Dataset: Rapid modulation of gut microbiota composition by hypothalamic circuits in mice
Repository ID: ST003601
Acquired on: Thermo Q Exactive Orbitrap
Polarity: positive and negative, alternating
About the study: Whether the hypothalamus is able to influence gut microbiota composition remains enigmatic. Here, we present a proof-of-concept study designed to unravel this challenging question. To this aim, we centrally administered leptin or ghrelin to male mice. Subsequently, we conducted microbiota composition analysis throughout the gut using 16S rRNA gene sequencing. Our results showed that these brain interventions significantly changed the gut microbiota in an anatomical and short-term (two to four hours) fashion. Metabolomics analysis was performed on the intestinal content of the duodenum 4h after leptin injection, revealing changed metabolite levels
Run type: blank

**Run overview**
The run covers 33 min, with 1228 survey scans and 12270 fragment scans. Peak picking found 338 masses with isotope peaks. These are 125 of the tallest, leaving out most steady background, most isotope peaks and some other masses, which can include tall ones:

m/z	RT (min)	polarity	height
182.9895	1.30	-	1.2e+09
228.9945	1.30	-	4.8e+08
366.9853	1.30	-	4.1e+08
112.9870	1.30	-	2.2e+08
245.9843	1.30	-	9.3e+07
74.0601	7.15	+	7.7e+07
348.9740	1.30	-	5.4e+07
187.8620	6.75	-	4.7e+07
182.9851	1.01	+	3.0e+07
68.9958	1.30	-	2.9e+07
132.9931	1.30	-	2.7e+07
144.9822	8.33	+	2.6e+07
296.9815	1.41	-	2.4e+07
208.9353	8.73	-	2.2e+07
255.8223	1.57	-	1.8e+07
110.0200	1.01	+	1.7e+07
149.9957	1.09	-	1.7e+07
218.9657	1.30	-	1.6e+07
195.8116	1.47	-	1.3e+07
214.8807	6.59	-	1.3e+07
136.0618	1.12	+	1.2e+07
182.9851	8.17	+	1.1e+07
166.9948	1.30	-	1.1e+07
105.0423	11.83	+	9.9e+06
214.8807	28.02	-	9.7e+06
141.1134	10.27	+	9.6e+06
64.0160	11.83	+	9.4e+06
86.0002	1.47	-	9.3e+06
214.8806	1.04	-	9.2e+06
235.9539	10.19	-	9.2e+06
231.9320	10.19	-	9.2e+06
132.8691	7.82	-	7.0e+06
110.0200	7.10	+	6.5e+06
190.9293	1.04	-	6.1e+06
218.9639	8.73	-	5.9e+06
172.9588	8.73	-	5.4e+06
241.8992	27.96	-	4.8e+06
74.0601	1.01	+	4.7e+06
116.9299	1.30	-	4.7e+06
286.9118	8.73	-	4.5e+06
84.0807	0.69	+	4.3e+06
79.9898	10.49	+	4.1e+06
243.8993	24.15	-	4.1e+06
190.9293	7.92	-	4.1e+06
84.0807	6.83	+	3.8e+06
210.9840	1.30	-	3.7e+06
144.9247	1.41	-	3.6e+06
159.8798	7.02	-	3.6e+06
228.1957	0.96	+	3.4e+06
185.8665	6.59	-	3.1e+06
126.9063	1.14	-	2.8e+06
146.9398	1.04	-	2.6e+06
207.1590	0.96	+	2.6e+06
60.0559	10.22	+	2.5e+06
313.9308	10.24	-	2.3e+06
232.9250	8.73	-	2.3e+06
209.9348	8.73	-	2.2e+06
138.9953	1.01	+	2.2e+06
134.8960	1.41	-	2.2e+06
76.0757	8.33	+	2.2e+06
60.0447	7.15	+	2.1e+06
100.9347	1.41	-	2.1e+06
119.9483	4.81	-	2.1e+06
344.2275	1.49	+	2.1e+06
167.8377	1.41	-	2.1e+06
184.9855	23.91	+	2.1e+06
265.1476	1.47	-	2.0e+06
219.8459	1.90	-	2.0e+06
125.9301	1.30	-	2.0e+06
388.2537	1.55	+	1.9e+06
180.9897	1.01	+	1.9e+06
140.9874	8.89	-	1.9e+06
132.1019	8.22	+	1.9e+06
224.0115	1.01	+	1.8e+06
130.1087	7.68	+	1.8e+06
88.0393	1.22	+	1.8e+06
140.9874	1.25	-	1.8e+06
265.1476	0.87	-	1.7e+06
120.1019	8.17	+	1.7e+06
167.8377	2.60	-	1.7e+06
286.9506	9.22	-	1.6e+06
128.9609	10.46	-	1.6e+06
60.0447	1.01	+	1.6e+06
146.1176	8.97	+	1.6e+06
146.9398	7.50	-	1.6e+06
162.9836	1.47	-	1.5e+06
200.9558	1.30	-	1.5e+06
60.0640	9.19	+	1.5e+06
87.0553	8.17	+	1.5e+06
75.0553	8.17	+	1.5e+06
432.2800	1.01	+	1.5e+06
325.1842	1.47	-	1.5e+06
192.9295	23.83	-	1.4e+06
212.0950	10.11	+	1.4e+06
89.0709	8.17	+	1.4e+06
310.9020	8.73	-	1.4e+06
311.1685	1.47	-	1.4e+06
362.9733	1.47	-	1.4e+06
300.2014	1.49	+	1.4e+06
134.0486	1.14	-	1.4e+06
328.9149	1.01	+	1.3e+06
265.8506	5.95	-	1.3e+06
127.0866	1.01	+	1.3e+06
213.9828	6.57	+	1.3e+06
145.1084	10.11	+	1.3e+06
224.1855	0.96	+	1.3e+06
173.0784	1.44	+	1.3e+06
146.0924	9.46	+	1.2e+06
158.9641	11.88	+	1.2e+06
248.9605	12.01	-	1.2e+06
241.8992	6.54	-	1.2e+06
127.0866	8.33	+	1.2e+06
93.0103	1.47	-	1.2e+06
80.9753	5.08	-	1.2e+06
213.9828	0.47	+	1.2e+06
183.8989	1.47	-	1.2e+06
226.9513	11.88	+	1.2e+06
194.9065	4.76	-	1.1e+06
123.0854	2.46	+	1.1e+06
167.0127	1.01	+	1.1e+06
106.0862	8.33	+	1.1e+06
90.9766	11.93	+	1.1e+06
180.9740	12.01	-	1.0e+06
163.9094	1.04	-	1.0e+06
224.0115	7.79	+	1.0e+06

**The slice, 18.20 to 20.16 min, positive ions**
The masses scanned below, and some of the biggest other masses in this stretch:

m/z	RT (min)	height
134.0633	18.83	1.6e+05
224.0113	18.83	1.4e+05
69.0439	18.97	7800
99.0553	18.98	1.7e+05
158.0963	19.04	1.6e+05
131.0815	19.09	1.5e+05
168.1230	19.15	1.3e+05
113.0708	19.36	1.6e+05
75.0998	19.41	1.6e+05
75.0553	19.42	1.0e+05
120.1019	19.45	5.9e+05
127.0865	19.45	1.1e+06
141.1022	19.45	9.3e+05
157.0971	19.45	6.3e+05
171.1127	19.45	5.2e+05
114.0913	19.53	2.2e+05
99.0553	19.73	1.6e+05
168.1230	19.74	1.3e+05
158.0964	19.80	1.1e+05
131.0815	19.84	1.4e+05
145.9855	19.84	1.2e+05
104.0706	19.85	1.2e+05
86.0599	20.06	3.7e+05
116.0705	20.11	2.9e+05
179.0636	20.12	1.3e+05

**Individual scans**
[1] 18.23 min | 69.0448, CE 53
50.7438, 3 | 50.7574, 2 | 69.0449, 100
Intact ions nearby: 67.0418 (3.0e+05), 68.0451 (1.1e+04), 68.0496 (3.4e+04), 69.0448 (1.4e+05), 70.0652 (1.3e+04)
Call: Ion formula C3H5N2+; adduct and structure open. May be an in-source fragment.

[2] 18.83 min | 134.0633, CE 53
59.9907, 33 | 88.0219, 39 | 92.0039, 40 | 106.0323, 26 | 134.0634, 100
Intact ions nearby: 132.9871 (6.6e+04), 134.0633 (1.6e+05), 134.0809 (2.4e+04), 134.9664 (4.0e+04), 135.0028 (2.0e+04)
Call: Likely formula C5H11NOS ([M+H]+, ion C5H12NOS+). Estimated probability 0.95.
Assigned peaks: 59.9907 CH2NS+ | 88.0219 C3H6NS+ | 106.0323 C3H8NOS+ | 134.0634 C5H12NOS+ (precursor)

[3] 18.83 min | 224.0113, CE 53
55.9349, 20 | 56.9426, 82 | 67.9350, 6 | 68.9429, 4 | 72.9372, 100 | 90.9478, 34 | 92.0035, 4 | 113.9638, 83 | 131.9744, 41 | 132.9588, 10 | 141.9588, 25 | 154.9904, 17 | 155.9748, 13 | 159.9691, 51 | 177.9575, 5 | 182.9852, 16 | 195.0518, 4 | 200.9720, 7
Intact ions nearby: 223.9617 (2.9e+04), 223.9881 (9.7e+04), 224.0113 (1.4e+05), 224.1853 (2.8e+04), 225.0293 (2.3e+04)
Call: Reads as inorganic or metal-containing ion. Estimated probability 0.80. The spectrum may be mixed.

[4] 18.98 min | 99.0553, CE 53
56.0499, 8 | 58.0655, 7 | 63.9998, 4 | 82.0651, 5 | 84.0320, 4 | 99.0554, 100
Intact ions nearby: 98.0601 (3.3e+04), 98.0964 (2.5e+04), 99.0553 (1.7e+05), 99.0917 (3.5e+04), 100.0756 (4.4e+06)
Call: Ion formula C4H7N2O+; adduct and structure open.

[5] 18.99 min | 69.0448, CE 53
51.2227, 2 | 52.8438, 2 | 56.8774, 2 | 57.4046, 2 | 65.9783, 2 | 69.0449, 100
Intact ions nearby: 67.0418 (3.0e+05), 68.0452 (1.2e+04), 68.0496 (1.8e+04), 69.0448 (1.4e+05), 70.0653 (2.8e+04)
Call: Ion formula C3H5N2+; adduct and structure open. May be an in-source fragment.

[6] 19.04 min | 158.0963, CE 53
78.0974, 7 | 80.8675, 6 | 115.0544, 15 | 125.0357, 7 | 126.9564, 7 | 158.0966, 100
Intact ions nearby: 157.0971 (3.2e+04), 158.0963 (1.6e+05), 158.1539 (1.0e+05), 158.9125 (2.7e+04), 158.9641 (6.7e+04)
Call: Best ion formula, uncertain: C11H12N+.

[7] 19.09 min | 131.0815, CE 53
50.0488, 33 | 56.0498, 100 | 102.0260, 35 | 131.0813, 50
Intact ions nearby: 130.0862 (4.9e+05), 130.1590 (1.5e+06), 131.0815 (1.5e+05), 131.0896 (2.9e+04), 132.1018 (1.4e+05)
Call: Likely formula C5H10N2O2 ([M+H]+, ion C5H11N2O2+). Estimated probability 0.73. The spectrum may be mixed.
Assigned peaks: 56.0498 C3H6N+ | 131.0813 C5H11N2O2+ (precursor)

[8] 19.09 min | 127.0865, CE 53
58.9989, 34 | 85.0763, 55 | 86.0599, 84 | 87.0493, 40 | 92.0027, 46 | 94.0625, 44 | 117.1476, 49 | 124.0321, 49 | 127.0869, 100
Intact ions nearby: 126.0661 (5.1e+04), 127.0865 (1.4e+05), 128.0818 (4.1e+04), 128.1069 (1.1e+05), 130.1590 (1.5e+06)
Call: Best ion formula, uncertain: C6H11N2O+. Much of the strong signal is not assigned to this ion.

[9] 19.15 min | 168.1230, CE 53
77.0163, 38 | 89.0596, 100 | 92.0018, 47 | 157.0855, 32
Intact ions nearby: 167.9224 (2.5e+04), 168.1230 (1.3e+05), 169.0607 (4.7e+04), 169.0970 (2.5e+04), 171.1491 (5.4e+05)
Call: Ion formula C6H18NO4+; adduct and structure open. This scan alone may not settle the call. Much of the strong signal is not assigned to this ion.

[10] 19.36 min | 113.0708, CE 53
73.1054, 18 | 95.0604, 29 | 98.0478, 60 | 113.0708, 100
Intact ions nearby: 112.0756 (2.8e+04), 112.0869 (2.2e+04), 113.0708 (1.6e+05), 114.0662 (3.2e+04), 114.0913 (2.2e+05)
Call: Likely formula C5H8N2O ([M+H]+, ion C5H9N2O+). Estimated probability 0.78.
Assigned peaks: 95.0604 C5H7N2+ | 113.0708 C5H9N2O+ (precursor)

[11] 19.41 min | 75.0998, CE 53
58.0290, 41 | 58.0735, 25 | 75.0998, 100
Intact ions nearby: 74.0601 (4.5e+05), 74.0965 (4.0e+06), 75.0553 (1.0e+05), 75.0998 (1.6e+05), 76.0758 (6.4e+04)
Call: Ion formula C4H12N+; adduct and structure open. What was isolated is the M+1 isotope of that ion.

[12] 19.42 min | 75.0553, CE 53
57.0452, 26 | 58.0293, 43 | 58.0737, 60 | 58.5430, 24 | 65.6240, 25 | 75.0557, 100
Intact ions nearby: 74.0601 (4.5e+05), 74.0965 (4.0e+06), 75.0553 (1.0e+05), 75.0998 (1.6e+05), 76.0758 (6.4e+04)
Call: Likely formula C2H6N2O ([M+H]+, ion C2H7N2O+). The spectrum may be mixed.

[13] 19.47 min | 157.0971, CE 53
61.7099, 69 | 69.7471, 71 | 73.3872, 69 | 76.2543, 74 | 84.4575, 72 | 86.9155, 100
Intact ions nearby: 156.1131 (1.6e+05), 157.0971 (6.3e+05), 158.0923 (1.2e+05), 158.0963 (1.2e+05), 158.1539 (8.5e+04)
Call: Ion formula C7H13N2O2+; adduct and structure open. This ion alone may not settle the call. Much of the strong signal is not assigned to this ion.

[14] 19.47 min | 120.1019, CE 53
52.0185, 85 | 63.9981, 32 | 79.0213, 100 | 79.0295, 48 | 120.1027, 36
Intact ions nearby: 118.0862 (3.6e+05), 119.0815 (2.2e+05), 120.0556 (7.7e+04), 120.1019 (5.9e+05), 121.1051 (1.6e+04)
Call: Best ion formula, uncertain: C5H14NO2+. The call may need more than this one scan. Much of the strong signal is not assigned to this ion.

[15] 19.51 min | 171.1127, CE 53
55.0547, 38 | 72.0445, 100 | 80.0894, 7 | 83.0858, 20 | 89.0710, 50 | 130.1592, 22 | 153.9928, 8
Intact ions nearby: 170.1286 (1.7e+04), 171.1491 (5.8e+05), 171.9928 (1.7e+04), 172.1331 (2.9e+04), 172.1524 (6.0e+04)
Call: Likely formula C8H14N2O2 ([M+H]+, ion C8H15N2O2+). Estimated probability 0.78. The spectrum may be mixed.
Chance of each structure for C8H14N2O2 [M+H]+: 2-methyl-5-propan-2-yl-2,5-dihydropyrazine-3,6-diol, CC1N=C(O)C(C(C)C)N=C1O: 0.10 | other: 0.90
Assigned peaks: 55.0547 C4H7+ | 72.0445 C3H6NO+ | 83.0858 C6H11+ | 89.0710 C3H9N2O+

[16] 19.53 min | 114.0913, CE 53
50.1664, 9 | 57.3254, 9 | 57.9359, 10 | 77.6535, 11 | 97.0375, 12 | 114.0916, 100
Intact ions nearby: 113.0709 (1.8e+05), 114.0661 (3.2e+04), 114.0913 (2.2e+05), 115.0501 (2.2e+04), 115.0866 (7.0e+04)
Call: Best ion formula, uncertain: C6H12NO+. This scan alone may not settle the call.

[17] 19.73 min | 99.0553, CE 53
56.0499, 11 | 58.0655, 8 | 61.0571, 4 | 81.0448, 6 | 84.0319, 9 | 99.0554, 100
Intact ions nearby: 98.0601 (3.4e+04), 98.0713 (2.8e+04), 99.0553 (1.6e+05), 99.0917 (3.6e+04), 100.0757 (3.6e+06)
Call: Likely formula C4H6N2O ([M+H]+, ion C4H7N2O+). Estimated probability 0.73.
Assigned peaks: 56.0499 C3H6N+ | 81.0448 C4H5N2+ | 99.0554 C4H7N2O+ (precursor)

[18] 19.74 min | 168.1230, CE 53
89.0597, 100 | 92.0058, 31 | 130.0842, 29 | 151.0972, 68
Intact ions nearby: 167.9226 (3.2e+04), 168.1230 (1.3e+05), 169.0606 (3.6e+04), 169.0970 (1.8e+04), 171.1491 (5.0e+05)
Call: Tentatively Triethylene glycol, OCCOCCOCCO or a related isomer (C6H14O4, [M+NH4]+). Estimated probability 0.52. Likely class: Organooxygen compounds.
Chance of each structure for C6H14O4 [M+NH4]+: Triethylene glycol, OCCOCCOCCO: 0.43 | other: 0.57
Assigned peaks: 89.0597 C4H9O2+ | 151.0972 C6H15O4+

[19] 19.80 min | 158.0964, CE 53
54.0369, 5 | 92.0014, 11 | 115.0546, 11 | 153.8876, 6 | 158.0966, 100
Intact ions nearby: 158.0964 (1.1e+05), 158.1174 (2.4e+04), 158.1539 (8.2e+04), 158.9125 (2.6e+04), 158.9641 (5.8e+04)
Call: Ion formula C11H12N+; adduct and structure open. This scan alone may not settle the call. The spectrum may be mixed.

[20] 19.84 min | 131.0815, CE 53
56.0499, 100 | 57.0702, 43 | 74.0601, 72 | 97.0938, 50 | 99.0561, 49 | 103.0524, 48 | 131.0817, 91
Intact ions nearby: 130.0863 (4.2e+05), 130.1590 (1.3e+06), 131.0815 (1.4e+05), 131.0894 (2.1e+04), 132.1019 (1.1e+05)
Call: Likely formula C5H10N2O2 ([M+H]+, ion C5H11N2O2+). Estimated probability 0.80. The spectrum may be mixed.
Chance of each structure for C5H10N2O2 [M+H]+: (propan-2-ylideneamino) N-methylcarbamate, CNC(=O)ON=C(C)C: 0.39 | other: 0.61
Assigned peaks: 56.0499 C3H6N+ | 57.0702 C4H9+ | 74.0601 C3H8NO+ | 99.0561 C4H7N2O+ | 131.0817 C5H11N2O2+ (precursor)

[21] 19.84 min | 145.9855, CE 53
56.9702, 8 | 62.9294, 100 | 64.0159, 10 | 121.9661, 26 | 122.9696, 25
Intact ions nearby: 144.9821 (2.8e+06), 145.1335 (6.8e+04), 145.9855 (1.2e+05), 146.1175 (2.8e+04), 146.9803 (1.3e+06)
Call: Reads as inorganic or metal-containing ion. Estimated probability 0.80.

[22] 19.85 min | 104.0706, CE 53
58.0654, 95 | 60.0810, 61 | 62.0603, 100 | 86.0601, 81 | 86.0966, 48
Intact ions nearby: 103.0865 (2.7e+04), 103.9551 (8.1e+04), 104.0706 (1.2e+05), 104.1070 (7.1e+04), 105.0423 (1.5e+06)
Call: Likely formula C4H9NO2 ([M+H]+, ion C4H10NO2+). Estimated probability 0.82. The spectrum may be mixed.
Chance of each structure for C4H9NO2 [M+H]+: N-(2-Hydroxyethyl)acetamide, CC(=O)NCCO: 0.26 | 1-hydroxy-1-(methylamino)propan-2-one, CNC(O)C(C)=O: 0.04 | other: 0.70
Assigned peaks: 58.0654 C3H8N+ | 60.0810 C3H10N+ | 62.0603 C2H8NO+ | 86.0601 C4H8NO+

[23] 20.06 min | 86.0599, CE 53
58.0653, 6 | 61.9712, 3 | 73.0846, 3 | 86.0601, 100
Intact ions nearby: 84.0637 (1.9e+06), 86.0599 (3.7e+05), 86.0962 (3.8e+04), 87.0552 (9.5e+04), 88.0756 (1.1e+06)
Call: Best ion formula, uncertain: C4H8NO+.

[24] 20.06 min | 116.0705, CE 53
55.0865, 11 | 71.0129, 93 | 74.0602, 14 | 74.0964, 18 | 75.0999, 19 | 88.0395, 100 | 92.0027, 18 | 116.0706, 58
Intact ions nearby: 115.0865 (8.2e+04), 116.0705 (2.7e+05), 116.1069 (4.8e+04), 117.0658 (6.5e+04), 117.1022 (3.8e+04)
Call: Likely formula C5H9NO2 ([M+H]+, ion C5H10NO2+). Estimated probability 0.89.
Chance of each structure for C5H9NO2 [M+H]+: 3-ethoxyprop-2-enamide, CCOC=CC(N)=O: 0.11 | other: 0.89
Assigned peaks: 71.0129 C3H3O2+ | 74.0602 C3H8NO+ | 88.0395 C3H6NO2+ | 116.0706 C5H10NO2+ (precursor)

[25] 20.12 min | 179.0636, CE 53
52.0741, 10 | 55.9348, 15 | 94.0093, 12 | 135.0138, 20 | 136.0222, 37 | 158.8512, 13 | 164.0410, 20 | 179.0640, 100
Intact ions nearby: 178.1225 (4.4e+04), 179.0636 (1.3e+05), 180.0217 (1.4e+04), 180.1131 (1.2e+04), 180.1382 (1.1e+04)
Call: Likely formula C9H10N2S ([M+H]+, ion C9H11N2S+). Estimated probability 0.81.
Chance of each structure: N,N-dimethyl-1,3-benzothiazol-2-amine, CN(C)c1nc2ccccc2s1 as [M+H]+: 0.09 | N,N-dimethyl-1,3-benzothiazol-1-ium-1-amine, CN(C)[s+]1cnc2ccccc21 as [M]+: 0.05 | other: 0.86
Assigned peaks: 135.0138 C7H5NS+• | 136.0222 C7H6NS+ | 164.0410 C8H8N2S+• | 179.0640 C9H11N2S+ (precursor)

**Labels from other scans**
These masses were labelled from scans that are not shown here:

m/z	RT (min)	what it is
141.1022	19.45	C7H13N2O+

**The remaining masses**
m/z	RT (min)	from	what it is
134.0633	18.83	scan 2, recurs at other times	probably C5H11NOS [M+H]+ (perhaps background, or a peak's tail)
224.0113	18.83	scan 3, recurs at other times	probably an inorganic or metal-containing ion (perhaps background, or a peak's tail)
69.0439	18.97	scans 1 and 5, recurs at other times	probably C3H5N2+ (perhaps background, or a peak's tail)
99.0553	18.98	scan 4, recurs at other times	probably C4H7N2O+ (perhaps background, or a peak's tail)
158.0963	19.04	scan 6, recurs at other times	tentatively C11H12N+ (perhaps background, or a peak's tail)
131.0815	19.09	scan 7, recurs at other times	probably C5H10N2O2 [M+H]+ (the spectrum may be mixed) (perhaps background, or a peak's tail)
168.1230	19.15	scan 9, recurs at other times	probably C6H18NO4+ (the spectrum may be mixed) (perhaps background, or a peak's tail)
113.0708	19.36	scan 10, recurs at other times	probably C5H8N2O [M+H]+ (perhaps background, or a peak's tail)
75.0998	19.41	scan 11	perhaps an isotope peak of C4H12N+
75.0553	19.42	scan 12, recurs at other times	probably C2H6N2O [M+H]+ (the spectrum may be mixed) (perhaps background, or a peak's tail)
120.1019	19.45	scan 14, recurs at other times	tentatively C5H14NO2+ (the spectrum may be mixed) (perhaps background, or a peak's tail)
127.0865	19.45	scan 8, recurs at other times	tentatively C6H11N2O+ (the spectrum may be mixed) (perhaps background, or a peak's tail)
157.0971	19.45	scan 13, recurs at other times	probably C7H13N2O2+ (the spectrum may be mixed) (perhaps background, or a peak's tail)
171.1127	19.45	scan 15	probably C8H14N2O2 [M+H]+ (the spectrum may be mixed)
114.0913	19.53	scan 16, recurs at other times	tentatively C6H12NO+ (perhaps background, or a peak's tail)
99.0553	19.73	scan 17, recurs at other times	probably C4H6N2O [M+H]+ (perhaps background, or a peak's tail)
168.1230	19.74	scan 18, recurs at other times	tentatively Triethylene glycol or an isomer, C6H14O4 [M+NH4]+, usually a lab contaminant (perhaps background, or a peak's tail)
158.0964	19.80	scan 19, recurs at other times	probably C11H12N+ (the spectrum may be mixed) (perhaps background, or a peak's tail)
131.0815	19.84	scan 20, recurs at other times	probably C5H10N2O2 [M+H]+ (the spectrum may be mixed) (perhaps background, or a peak's tail)
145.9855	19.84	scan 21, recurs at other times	probably an inorganic or metal-containing ion (perhaps background, or a peak's tail)
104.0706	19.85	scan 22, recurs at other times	probably C4H9NO2 [M+H]+ (the spectrum may be mixed) (perhaps background, or a peak's tail)
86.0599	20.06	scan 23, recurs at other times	tentatively C4H8NO+ (perhaps background, or a peak's tail)
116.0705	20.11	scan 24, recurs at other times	probably C5H9NO2 [M+H]+ (perhaps background, or a peak's tail)
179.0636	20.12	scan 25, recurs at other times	probably C9H10N2S [M+H]+ (perhaps background, or a peak's tail)